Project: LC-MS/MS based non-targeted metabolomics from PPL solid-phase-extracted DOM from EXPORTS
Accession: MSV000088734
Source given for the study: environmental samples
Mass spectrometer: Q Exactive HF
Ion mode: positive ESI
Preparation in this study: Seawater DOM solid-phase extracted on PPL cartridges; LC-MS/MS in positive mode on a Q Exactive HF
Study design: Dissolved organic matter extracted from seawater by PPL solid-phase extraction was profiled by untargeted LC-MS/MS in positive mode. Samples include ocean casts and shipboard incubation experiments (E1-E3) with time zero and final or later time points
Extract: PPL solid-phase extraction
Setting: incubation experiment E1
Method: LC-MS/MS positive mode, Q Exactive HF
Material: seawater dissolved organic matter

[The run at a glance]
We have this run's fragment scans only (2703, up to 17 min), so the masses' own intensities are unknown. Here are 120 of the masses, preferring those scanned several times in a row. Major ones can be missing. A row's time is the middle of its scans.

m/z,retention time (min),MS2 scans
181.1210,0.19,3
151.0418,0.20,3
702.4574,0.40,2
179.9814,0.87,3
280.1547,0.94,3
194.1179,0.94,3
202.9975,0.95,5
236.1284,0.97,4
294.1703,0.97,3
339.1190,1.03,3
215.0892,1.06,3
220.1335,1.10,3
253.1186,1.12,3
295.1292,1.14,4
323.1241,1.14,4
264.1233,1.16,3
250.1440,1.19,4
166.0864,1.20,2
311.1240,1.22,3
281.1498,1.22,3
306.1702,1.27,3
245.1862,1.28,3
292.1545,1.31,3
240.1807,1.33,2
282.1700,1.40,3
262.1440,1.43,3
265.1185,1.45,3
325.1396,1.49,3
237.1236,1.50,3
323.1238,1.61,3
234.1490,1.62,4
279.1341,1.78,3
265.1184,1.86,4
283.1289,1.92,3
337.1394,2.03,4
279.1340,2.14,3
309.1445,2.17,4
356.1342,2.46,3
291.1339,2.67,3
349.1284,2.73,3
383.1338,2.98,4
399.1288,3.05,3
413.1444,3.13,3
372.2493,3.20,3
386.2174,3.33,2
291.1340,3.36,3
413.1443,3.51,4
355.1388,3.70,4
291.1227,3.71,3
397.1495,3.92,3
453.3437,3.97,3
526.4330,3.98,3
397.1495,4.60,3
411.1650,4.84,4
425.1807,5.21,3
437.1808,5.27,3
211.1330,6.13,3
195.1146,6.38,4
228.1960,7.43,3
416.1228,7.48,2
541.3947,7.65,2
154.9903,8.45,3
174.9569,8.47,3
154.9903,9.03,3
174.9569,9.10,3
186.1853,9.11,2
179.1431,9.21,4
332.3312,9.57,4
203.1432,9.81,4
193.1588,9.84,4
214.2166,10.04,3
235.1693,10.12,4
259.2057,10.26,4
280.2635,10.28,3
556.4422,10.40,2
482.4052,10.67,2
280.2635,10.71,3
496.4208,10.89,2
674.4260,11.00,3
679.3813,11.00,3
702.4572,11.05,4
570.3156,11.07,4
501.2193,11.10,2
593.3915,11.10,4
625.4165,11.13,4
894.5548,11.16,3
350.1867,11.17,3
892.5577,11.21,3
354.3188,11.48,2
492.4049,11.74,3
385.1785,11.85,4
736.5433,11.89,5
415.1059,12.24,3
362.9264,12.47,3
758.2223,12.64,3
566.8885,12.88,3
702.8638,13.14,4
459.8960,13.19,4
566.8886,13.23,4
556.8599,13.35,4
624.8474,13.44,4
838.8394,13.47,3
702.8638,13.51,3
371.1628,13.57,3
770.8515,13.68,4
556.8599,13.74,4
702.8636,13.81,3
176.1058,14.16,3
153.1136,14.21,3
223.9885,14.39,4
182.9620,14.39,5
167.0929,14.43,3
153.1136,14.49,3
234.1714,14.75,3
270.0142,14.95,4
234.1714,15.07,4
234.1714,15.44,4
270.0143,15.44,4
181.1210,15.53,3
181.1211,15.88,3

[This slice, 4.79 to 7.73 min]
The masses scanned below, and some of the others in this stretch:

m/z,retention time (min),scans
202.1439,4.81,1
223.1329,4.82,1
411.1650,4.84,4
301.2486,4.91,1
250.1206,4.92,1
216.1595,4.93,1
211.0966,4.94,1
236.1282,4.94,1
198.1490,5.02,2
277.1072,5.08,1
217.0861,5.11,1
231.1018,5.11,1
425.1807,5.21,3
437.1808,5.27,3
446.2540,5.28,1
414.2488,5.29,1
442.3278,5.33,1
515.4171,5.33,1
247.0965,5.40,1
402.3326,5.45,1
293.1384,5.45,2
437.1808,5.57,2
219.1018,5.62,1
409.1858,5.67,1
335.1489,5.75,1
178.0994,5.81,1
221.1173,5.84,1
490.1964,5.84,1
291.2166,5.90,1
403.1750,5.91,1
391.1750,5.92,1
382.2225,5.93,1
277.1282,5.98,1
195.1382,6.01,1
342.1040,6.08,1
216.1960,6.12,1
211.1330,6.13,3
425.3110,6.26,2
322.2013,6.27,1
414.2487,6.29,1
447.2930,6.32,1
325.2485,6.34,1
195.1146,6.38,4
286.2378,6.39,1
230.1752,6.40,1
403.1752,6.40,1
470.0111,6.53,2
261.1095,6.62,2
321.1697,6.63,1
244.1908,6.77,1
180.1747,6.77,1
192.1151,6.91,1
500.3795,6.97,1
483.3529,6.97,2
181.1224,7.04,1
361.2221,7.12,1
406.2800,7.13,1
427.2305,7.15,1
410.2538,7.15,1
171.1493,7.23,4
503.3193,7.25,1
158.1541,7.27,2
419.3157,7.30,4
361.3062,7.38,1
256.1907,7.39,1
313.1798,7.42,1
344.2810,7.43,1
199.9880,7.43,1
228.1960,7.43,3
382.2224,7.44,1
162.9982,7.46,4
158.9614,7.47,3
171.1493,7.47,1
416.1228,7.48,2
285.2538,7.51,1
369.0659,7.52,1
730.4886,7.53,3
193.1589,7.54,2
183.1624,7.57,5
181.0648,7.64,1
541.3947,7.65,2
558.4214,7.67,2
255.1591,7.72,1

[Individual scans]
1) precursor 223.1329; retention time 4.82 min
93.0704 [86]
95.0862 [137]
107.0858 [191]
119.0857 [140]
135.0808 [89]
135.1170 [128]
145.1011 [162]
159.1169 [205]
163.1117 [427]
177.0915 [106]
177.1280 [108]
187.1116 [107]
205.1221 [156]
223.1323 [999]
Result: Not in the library, but it fragments like Rupestonic acid (C=C(C(=O)O)C1CCC(C)C2CC(=O)C(C)=C2C1) offset by -26.0157 = -C2H2. Ion C13H19O3+, neutral C13H18O3. The scaffold is a hypothesis.
Assigned peaks:
93.0704 C7H9+ loss of C6H10O3
95.0862 C7H11+ loss of C6H8O3
107.0858 C8H11+ loss of C5H8O3
119.0857 C9H11+ loss of C4H8O3
135.0808 C9H11O+ loss of C4H8O2
135.1170 C10H15+ loss of C3H4O3
145.1011 C11H13+ loss of C2H6O3
159.1169 C12H15+ loss of CH2O2 + H2O
163.1117 C11H15O+ loss of C2H4O2
177.1280 C12H17O+ loss of CH2O2
187.1116 C13H15O+ loss of 2 H2O
205.1221 C13H17O2+ loss of H2O
223.1323 C13H19O3+ (precursor)

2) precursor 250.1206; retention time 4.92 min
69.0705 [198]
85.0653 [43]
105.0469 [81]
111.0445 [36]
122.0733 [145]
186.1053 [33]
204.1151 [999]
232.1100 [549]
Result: Ion C11H21ClNO3+, likely [M+H]+ of C11H20ClNO3; structure open. Estimated probability 0.97. Likely class: Fatty Acyls.
Assigned peaks:
69.0705 C5H9+ loss of C6H12ClNO3
85.0653 C5H9O+ loss of C6H12ClNO2
105.0469 C5H10Cl+ loss of C6H11NO3
122.0733 C5H13ClN+ loss of C6H8O3
204.1151 C10H19ClNO+ loss of CH2O2
232.1100 C11H19ClNO2+ loss of H2O
Chance of each structure for C11H20ClNO3 [M+H]+:
O=C(O)CCCCC(=O)NCCCCCCl (in silico) 21%
other 79%

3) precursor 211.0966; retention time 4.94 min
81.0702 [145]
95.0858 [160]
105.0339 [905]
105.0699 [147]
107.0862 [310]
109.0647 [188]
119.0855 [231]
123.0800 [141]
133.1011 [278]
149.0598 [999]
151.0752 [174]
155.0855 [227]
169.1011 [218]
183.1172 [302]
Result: Ion C11H15O4+, likely [M+H]+ of C11H14O4; structure open. Estimated probability 0.99. Likely class: Benzene and substituted derivatives.
Assigned peaks:
81.0702 C6H9+ loss of C5H6O4
95.0858 C7H11+ loss of C4H4O4
105.0339 C7H5O+ loss of C4H10O3
105.0699 C8H9+ loss of C3H6O4
107.0862 C8H11+ loss of C3H4O4
109.0647 C7H9O+ loss of C4H6O3
119.0855 C9H11+ loss of C2H4O4
123.0800 C8H11O+ loss of C3H4O3
133.1011 C10H13+ loss of CH2O4
149.0598 C9H9O2+ loss of C2H6O2
151.0752 C9H11O2+ loss of C2H4O2
Chance of each structure for C11H14O4 [M+H]+:
2-(2-Hydroxyethoxy)ethyl benzoate, O=C(OCCOCCO)c1ccccc1 42%
other 58%

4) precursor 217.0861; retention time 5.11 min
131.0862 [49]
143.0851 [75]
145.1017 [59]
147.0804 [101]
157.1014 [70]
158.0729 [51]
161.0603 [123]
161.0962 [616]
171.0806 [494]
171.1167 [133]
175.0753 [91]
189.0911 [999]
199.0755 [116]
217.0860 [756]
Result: The ion is C13H13O3+. Estimated probability 1.00.
Assigned peaks:
131.0862 C10H11+ loss of C3H2O3
143.0851 C11H11+ loss of C2H2O3
145.1017 C11H13+ loss of C2O3
147.0804 C10H11O+ loss of C3H2O2
161.0603 C10H9O2+ loss of C3H4O
161.0962 C11H13O+ loss of C2O2
171.0806 C12H11O+ loss of CH2O2
175.0753 C11H11O2+ loss of C2H2O
189.0911 C12H13O2+ loss of CO
199.0755 C13H11O2+ loss of H2O
217.0860 C13H13O3+ (precursor)

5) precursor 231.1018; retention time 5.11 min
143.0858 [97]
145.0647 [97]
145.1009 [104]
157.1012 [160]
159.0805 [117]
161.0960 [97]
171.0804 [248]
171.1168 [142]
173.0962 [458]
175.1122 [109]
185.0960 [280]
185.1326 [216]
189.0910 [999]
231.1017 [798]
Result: The ion is C14H15O3+. Estimated probability 1.00.
Assigned peaks:
143.0858 C11H11+ loss of C3H4O3
145.0647 C10H9O+ loss of C4H6O2
145.1009 C11H13+ loss of C3H2O3
157.1012 C12H13+ loss of C2H2O3
159.0805 C11H11O+ loss of C3H4O2
161.0960 C11H13O+ loss of C3H2O2
171.0804 C12H11O+ loss of C2H4O2
173.0962 C12H13O+ loss of C2H2O2
175.1122 C12H15O+ loss of C2O2
185.0960 C13H13O+ loss of CH2O2
189.0910 C12H13O2+ loss of C2H2O
231.1017 C14H15O3+ (precursor)

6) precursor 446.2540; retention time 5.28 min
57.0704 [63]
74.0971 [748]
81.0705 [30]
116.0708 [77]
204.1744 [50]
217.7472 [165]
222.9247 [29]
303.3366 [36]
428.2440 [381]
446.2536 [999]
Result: Formula only (level 4): C25H35NO6, [M+H]+.
Assigned peaks:
57.0704 C4H9+
74.0971 C4H12N+
116.0708 C5H10NO2+
204.1744 C14H22N+
428.2440 C25H34NO5+ loss of H2O
446.2536 C25H36NO6+ (precursor)

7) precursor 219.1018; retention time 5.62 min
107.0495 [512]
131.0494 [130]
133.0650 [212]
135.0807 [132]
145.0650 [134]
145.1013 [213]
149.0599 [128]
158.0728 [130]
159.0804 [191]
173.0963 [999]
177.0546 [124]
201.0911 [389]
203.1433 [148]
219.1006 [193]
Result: The ion is C13H15O3+. Estimated probability 1.00.
Assigned peaks:
107.0495 C7H7O+ loss of C6H8O2
131.0494 C9H7O+ loss of C4H8O2
133.0650 C9H9O+ loss of C4H6O2
135.0807 C9H11O+ loss of C4H4O2
145.0650 C10H9O+ loss of C3H6O2
145.1013 C11H13+ loss of C2H2O3
149.0599 C9H9O2+ loss of C4H6O
158.0728 C11H10O+•
159.0804 C11H11O+ loss of C2H4O2
173.0963 C12H13O+ loss of CH2O2
177.0546 C10H9O3+ loss of C3H6
201.0911 C13H13O2+ loss of H2O
219.1006 C13H15O3+ (precursor)

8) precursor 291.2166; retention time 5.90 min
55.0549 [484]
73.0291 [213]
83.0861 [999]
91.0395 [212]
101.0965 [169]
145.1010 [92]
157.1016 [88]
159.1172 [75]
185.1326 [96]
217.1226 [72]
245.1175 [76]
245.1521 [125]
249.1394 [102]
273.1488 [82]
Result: Ion C15H31O5+, likely [M+H]+ of C15H30O5; structure open. Estimated probability 0.96.
Assigned peaks:
55.0549 C4H7+
73.0291 C3H5O2+
83.0861 C6H11+
91.0395 C3H7O3+
101.0965 C6H13O+ loss of C9H18O4
145.1010 C11H13+
157.1016 C12H13+
159.1172 C12H15+

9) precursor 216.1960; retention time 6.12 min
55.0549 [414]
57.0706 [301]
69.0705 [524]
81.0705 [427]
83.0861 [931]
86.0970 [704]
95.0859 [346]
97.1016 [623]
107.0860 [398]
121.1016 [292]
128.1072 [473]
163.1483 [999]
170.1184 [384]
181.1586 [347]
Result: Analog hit: 12-Hydroxy lauric acid | O=C(O)CCCCCCCCCCCO | [M+H]+ | delta -0.9840 | +HN -O. Likely C12H25NO2, observed as [M+H]+. Most simply O replaced by NH (such as acid to amide), position undetermined. The scaffold is a hypothesis.
Assigned peaks:
55.0549 C4H7+ loss of C8H19NO2
57.0706 C4H9+ loss of C8H17NO2
69.0705 C5H9+ loss of C7H17NO2
81.0705 C6H9+
83.0861 C6H11+ loss of C6H15NO2
95.0859 C7H11+
97.1016 C7H13+ loss of C5H13NO2
107.0860 C8H11+
121.1016 C9H13+
128.1072 C7H14NO+ loss of C5H12O
163.1483 C12H19+ loss of 2 H2O + NH3
181.1586 C12H21O+ loss of H2O + NH3

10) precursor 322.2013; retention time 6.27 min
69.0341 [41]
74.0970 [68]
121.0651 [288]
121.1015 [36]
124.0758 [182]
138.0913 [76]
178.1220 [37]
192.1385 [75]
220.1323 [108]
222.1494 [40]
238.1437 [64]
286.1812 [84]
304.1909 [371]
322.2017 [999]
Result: The ion is C18H28NO4+. Estimated probability 0.99.
Assigned peaks:
69.0341 C4H5O+
74.0970 C4H12N+
121.0651 C8H9O+
121.1015 C9H13+
124.0758 C7H10NO+ loss of C11H18O3
138.0913 C8H12NO+ loss of C10H16O3
192.1385 C12H18NO+ loss of C6H10O3
222.1494 C13H20NO2+ loss of C5H8O2
238.1437 C13H20NO3+ loss of C5H8O
286.1812 C18H24NO2+ loss of 2 H2O
304.1909 C18H26NO3+ loss of H2O
322.2017 C18H28NO4+ (precursor)

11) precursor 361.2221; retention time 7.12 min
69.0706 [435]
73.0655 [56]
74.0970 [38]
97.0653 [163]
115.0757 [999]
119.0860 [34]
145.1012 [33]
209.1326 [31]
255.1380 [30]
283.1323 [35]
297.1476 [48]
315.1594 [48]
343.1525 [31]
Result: Ion C18H33O7+, likely [M+H]+ of C18H32O7; structure open. Estimated probability 0.90.
Assigned peaks:
69.0706 C5H9+
73.0655 C4H9O+
97.0653 C6H9O+
115.0757 C6H11O2+
Chance of each structure for C18H32O7 [M+H]+:
6-[6-(6-hydroxyhexanoyloxy)hexanoyloxy]hexanoic acid, O=C(O)CCCCCOC(=O)CCCCCOC(=O)CCCCCO 16%
CCCC(O)CC(=O)OC(CCC)CC(=O)OC(CCC)CC(=O)O (in silico) 5%
other 79%

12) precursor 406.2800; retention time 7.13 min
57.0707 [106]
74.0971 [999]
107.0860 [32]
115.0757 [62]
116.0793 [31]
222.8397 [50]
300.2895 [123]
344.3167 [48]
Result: Tentative formulas, best first: C20H40NO7+ 0.54. Assuming C20H40NO7+: assigned product ions: 115.0757 C6H11O2+, 57.0707 C4H9+.

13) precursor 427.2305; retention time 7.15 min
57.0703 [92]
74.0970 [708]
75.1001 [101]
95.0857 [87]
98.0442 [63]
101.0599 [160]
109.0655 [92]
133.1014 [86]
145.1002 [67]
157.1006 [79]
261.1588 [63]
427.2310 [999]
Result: Low-mass fragments fit 133.1014 C10H13+, 109.0655 C7H9O+, 101.0599 C5H9O2+, 95.0857 C7H11+, 74.0970 C4H12N+, 57.0703 C4H9+.

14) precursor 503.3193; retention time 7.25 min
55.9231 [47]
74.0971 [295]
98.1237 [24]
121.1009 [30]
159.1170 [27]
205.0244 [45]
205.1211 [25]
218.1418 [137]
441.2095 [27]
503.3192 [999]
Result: Low-mass fragments fit 159.1170 C12H15+, 74.0971 C4H12N+.

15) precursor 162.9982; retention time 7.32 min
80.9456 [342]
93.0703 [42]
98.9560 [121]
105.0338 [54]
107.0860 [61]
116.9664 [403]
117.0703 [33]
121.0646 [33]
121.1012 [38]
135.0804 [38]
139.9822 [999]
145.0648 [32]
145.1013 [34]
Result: Reads as inorganic or metal-containing ion. A better scan would help confirm this. Estimated probability 0.78.

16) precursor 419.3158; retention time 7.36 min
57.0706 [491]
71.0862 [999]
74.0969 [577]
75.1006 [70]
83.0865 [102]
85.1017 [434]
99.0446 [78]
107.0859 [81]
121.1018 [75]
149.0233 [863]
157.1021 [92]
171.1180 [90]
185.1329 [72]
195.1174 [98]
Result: Ion C26H43O4+, likely [M+H]+ of C26H42O4; structure open. Estimated probability 0.92. Likely class: Benzene and substituted derivatives.
Assigned peaks:
57.0706 C4H9+
71.0862 C5H11+
83.0865 C6H11+
85.1017 C6H13+
99.0446 C5H7O2+
107.0859 C8H11+
121.1018 C9H13+
149.0233 C8H5O3+
157.1021 C12H13+
171.1180 C13H15+
185.1329 C14H17+
195.1174 C15H15+

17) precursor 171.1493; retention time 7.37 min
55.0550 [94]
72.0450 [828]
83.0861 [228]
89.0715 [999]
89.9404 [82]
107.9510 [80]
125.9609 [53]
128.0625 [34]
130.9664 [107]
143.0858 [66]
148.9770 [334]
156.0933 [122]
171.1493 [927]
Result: Tentatively 3-Cyclohexyl-1,1-dimethylurea, CN(C)C(=O)NC1CCCCC1 (C9H18N2O, [M+H]+). Estimated probability 0.55.
Assigned peaks:
55.0550 C4H7+ loss of C5H12N2O
72.0450 C3H6NO+ loss of C6H13N
83.0861 C6H11+ loss of C3H8N2O
89.0715 C3H9N2O+ loss of C6H10
171.1493 C9H19N2O+ (precursor)
Chance of each structure for C9H18N2O [M+H]+:
3-Cyclohexyl-1,1-dimethylurea, CN(C)C(=O)NC1CCCCC1 55%
other 45%

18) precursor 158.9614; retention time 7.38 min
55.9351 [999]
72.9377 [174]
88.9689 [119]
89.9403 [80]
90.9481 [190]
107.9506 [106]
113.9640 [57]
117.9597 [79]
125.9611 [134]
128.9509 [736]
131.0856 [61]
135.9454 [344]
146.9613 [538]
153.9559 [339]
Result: Reads as salt cluster ion. Estimated probability 0.80.

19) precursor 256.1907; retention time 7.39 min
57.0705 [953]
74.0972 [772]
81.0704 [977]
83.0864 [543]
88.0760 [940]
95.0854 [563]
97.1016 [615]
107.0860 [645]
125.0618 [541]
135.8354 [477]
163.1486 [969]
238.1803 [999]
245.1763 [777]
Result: The ion is C14H26NO3+. Estimated probability 0.97.
Assigned peaks:
57.0705 C4H9+ loss of C10H17NO3
74.0972 C4H12N+ loss of C10H14O3
81.0704 C6H9+ loss of C8H17NO3
83.0864 C6H11+ loss of C8H15NO3
88.0760 C4H10NO+ loss of C10H16O2
95.0854 C7H11+ loss of C7H15NO3
97.1016 C7H13+ loss of C7H13NO3
107.0860 C8H11+ loss of C6H15NO3
163.1486 C12H19+ loss of C2H7NO3
238.1803 C14H24NO2+ loss of H2O

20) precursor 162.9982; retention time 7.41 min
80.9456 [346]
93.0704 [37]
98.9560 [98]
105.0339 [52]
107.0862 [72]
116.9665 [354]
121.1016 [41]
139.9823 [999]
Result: Reads as inorganic or metal-containing ion. A better scan would help confirm this. Estimated probability 0.78.

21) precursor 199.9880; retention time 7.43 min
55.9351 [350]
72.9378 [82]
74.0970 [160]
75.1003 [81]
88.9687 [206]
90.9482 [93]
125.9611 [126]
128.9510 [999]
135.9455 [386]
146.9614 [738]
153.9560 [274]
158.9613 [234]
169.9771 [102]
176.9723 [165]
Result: Reads as inorganic or metal-containing ion. Estimated probability 0.80.

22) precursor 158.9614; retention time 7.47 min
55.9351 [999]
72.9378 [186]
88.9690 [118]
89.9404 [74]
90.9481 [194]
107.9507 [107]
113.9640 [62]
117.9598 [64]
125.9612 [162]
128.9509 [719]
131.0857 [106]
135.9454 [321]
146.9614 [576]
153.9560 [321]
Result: Reads as salt cluster ion. Estimated probability 0.80.

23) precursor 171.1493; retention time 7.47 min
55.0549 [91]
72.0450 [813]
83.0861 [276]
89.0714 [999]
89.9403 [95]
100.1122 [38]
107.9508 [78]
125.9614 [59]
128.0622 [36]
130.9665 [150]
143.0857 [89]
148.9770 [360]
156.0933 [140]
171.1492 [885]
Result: Tentatively 3-Cyclohexyl-1,1-dimethylurea, CN(C)C(=O)NC1CCCCC1 (C9H18N2O, [M+H]+). Estimated probability 0.55.
Assigned peaks:
55.0549 C4H7+ loss of C5H12N2O
72.0450 C3H6NO+ loss of C6H13N
83.0861 C6H11+ loss of C3H8N2O
89.0714 C3H9N2O+ loss of C6H10
171.1492 C9H19N2O+ (precursor)
Chance of each structure for C9H18N2O [M+H]+:
3-Cyclohexyl-1,1-dimethylurea, CN(C)C(=O)NC1CCCCC1 55%
other 45%

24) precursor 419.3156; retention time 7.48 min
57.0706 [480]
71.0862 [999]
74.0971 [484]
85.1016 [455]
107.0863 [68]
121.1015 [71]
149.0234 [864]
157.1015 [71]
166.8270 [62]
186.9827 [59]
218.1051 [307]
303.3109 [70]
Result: Ion C26H43O4+, likely [M+H]+ of C26H42O4; structure open. Estimated probability 0.94. Likely class: Benzene and substituted derivatives.
Assigned peaks:
57.0706 C4H9+
71.0862 C5H11+
85.1016 C6H13+
107.0863 C8H11+
121.1015 C9H13+
149.0234 C8H5O3+
157.1015 C12H13+

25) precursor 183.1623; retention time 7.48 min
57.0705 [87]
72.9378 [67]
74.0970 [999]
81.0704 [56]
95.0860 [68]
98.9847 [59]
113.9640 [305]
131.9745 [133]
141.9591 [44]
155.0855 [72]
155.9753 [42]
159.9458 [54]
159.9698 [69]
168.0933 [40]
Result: Low-mass fragments fit 74.0970 C4H12N+.

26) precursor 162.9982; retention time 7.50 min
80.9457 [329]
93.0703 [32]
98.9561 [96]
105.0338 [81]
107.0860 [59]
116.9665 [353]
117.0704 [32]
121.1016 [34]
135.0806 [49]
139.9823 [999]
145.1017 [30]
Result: Reads as inorganic or metal-containing ion. A better scan would help confirm this. Estimated probability 0.78.

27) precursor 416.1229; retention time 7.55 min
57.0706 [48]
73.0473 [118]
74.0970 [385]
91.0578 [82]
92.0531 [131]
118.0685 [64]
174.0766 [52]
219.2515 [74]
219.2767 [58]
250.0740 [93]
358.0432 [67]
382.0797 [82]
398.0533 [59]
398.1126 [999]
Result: Tentative formulas, best first: C24H19FN3OS+ 0.89. Top candidate: [M+H]+ of C24H18FN3OS. Assuming C24H19FN3OS+: assigned ions: 398.1126 C24H17FN3S+, 57.0706 C4H9+. Mass differences fit H2O to 398.1126.

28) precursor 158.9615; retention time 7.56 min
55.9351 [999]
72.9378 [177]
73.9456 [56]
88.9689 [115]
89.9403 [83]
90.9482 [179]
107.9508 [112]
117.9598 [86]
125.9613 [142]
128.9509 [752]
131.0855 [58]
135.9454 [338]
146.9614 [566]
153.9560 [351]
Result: Reads as salt cluster ion. Estimated probability 0.80.

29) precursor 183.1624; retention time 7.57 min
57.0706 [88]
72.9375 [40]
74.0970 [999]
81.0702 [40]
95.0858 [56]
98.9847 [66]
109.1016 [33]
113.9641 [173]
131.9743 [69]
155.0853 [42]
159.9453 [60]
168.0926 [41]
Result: Low-mass fragments fit 74.0970 C4H12N+.

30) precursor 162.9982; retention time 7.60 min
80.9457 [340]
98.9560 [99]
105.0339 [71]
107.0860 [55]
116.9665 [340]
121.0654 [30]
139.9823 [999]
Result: Reads as inorganic or metal-containing ion. Estimated probability 0.80.

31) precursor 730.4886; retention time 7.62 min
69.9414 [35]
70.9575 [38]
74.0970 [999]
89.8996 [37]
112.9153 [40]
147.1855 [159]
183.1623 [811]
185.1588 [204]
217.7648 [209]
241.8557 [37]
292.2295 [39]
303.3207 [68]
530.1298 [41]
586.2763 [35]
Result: Tentative formulas, best first: C42H68NO9+ 0.12. Low-mass fragments fit 74.0970 C4H12N+.

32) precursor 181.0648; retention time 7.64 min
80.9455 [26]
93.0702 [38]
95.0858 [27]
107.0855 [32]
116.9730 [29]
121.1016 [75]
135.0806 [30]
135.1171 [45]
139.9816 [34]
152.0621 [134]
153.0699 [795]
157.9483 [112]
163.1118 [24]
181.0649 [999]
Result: Best ion formula, uncertain: C13H9O+. A better scan would help confirm this. Estimated probability 0.85.
Assigned peaks:
152.0621 C12H8+•
153.0699 C12H9+ loss of CO
181.0649 C13H9O+ (precursor)
Chance of each structure:
Fluorenone, O=C1c2ccccc2-c2ccccc21 as [M+H]+ 16%
4-phenylbenzoic-acid, O=C(O)c1ccc(-c2ccccc2)cc1 as [M+H-H2O]+ 3%
other 81%

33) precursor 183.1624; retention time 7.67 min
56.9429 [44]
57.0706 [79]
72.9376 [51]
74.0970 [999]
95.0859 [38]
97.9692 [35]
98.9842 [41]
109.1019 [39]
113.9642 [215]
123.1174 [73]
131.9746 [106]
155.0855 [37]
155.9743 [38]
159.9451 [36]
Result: Low-mass fragments fit 123.1174 C9H15+, 74.0970 C4H12N+.

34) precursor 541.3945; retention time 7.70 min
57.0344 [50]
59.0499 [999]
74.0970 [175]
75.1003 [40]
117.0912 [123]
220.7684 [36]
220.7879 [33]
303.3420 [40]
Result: Likely PPG (9), CC(O)COC(C)COC(C)COC(C)COC(C)COC(C)COC(C)COC(C)COC(C)CO (C27H56O10, [M+H]+). Estimated probability 0.72. Likely class: Organooxygen compounds.
Assigned peaks:
57.0344 C3H5O+
59.0499 C3H7O+
117.0912 C6H13O2+
Chance of each structure for C27H56O10 [M+H]+:
PPG (9), CC(O)COC(C)COC(C)COC(C)COC(C)COC(C)COC(C)COC(C)COC(C)CO 72%
other 28%

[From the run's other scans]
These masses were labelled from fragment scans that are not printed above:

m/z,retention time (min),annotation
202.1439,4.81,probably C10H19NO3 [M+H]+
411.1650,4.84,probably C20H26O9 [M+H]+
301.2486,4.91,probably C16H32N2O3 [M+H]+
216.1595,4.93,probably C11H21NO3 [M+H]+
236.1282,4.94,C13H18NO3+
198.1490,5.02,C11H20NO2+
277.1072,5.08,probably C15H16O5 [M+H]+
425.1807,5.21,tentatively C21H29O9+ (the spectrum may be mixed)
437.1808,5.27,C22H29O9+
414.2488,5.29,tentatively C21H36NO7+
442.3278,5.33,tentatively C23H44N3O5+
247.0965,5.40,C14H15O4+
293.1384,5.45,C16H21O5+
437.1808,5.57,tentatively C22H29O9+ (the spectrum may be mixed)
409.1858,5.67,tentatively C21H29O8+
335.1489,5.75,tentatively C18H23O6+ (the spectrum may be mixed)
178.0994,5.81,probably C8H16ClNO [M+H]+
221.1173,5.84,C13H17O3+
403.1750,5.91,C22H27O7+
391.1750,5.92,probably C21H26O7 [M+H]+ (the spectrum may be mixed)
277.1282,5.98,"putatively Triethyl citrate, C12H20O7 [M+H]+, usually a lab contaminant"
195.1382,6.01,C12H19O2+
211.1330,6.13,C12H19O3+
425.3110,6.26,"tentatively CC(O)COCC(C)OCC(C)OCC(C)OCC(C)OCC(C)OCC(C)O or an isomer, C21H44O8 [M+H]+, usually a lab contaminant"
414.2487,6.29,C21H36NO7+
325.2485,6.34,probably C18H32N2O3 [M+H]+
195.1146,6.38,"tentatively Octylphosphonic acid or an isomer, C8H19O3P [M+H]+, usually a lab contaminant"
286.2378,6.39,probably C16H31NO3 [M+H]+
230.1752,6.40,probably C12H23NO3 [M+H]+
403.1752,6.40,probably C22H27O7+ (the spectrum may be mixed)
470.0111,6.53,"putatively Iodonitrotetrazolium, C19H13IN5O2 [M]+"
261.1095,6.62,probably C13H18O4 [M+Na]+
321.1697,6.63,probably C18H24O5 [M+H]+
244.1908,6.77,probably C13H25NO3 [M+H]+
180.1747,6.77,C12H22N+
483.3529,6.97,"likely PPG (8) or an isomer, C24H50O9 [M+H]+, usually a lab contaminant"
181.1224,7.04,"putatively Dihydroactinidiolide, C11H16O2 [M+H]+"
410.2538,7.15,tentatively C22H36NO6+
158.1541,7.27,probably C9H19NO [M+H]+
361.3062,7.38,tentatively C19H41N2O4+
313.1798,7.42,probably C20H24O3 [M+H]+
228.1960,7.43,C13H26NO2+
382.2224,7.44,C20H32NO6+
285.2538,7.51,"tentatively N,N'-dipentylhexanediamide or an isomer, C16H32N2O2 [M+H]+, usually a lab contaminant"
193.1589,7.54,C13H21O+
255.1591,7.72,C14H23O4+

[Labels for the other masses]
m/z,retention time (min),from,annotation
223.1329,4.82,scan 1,C13H19O3+
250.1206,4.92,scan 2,probably C11H20ClNO3 [M+H]+
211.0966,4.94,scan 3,probably C11H14O4 [M+H]+
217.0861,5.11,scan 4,C13H13O3+
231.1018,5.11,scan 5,C14H15O3+
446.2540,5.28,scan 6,probably C25H35NO6 [M+H]+
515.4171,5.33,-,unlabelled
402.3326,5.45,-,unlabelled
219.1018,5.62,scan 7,C13H15O3+
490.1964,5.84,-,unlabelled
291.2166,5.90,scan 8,probably C15H30O5 [M+H]+
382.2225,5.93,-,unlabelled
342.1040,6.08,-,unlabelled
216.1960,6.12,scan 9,probably C12H25NO2 [M+H]+
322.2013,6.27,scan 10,C18H28NO4+
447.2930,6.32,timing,"probably [M+Na]+ of the molecule that gives 425.3110 (tentatively CC(O)COCC(C)OCC(C)OCC(C)OCC(C)OCC(C)OCC(C)O or an isomer), usually a lab contaminant"
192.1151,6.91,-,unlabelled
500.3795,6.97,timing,"probably [M+NH4]+ of the molecule that gives 483.3529 (likely PPG (8) or an isomer), usually a lab contaminant"
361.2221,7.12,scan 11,probably C18H32O7 [M+H]+
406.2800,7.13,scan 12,unlabelled
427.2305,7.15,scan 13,unlabelled
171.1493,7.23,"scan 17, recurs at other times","tentatively 3-Cyclohexyl-1,1-dimethylurea, C9H18N2O [M+H]+ (perhaps background, or a peak's tail)"
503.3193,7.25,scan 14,unlabelled
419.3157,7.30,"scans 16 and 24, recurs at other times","probably C26H42O4 [M+H]+ (perhaps background, or a peak's tail)"
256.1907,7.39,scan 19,C14H26NO3+
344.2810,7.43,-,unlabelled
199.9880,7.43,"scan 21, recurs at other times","probably an inorganic or metal-containing ion (perhaps background, or a peak's tail)"
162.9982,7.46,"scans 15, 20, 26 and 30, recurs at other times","probably an inorganic or metal-containing ion (perhaps background, or a peak's tail)"
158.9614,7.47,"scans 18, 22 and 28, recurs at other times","probably a salt cluster ion (perhaps background, or a peak's tail)"
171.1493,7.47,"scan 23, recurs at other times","tentatively 3-Cyclohexyl-1,1-dimethylurea, C9H18N2O [M+H]+ (perhaps background, or a peak's tail)"
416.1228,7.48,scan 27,unlabelled
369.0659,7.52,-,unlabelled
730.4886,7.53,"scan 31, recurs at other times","unlabelled (perhaps background, or a peak's tail)"
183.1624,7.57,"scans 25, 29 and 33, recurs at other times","unlabelled (perhaps background, or a peak's tail)"
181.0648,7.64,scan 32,tentatively C13H9O+
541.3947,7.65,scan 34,"likely PPG (9), C27H56O10 [M+H]+, usually a lab contaminant"
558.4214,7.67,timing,"probably [M+NH4]+ of the molecule that gives 541.3947 (likely PPG (9)), usually a lab contaminant"

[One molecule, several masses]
- At 6.26 min, 2 masses probably come from one molecule, tentatively CC(O)COCC(C)OCC(C)OCC(C)OCC(C)OCC(C)OCC(C)O or an isomer (C21H44O8), usually a lab contaminant: 425.3110 [M+H]+ and 447.2930 [M+Na]+.
- At 6.97 min, 2 masses probably come from one molecule, likely PPG (8) or an isomer (C24H50O9), usually a lab contaminant: 483.3529 [M+H]+ and 500.3795 [M+NH4]+.
- At 7.65 min, 2 masses probably come from one molecule, likely PPG (9) (C27H56O10), usually a lab contaminant: 541.3947 [M+H]+ and 558.4214 [M+NH4]+.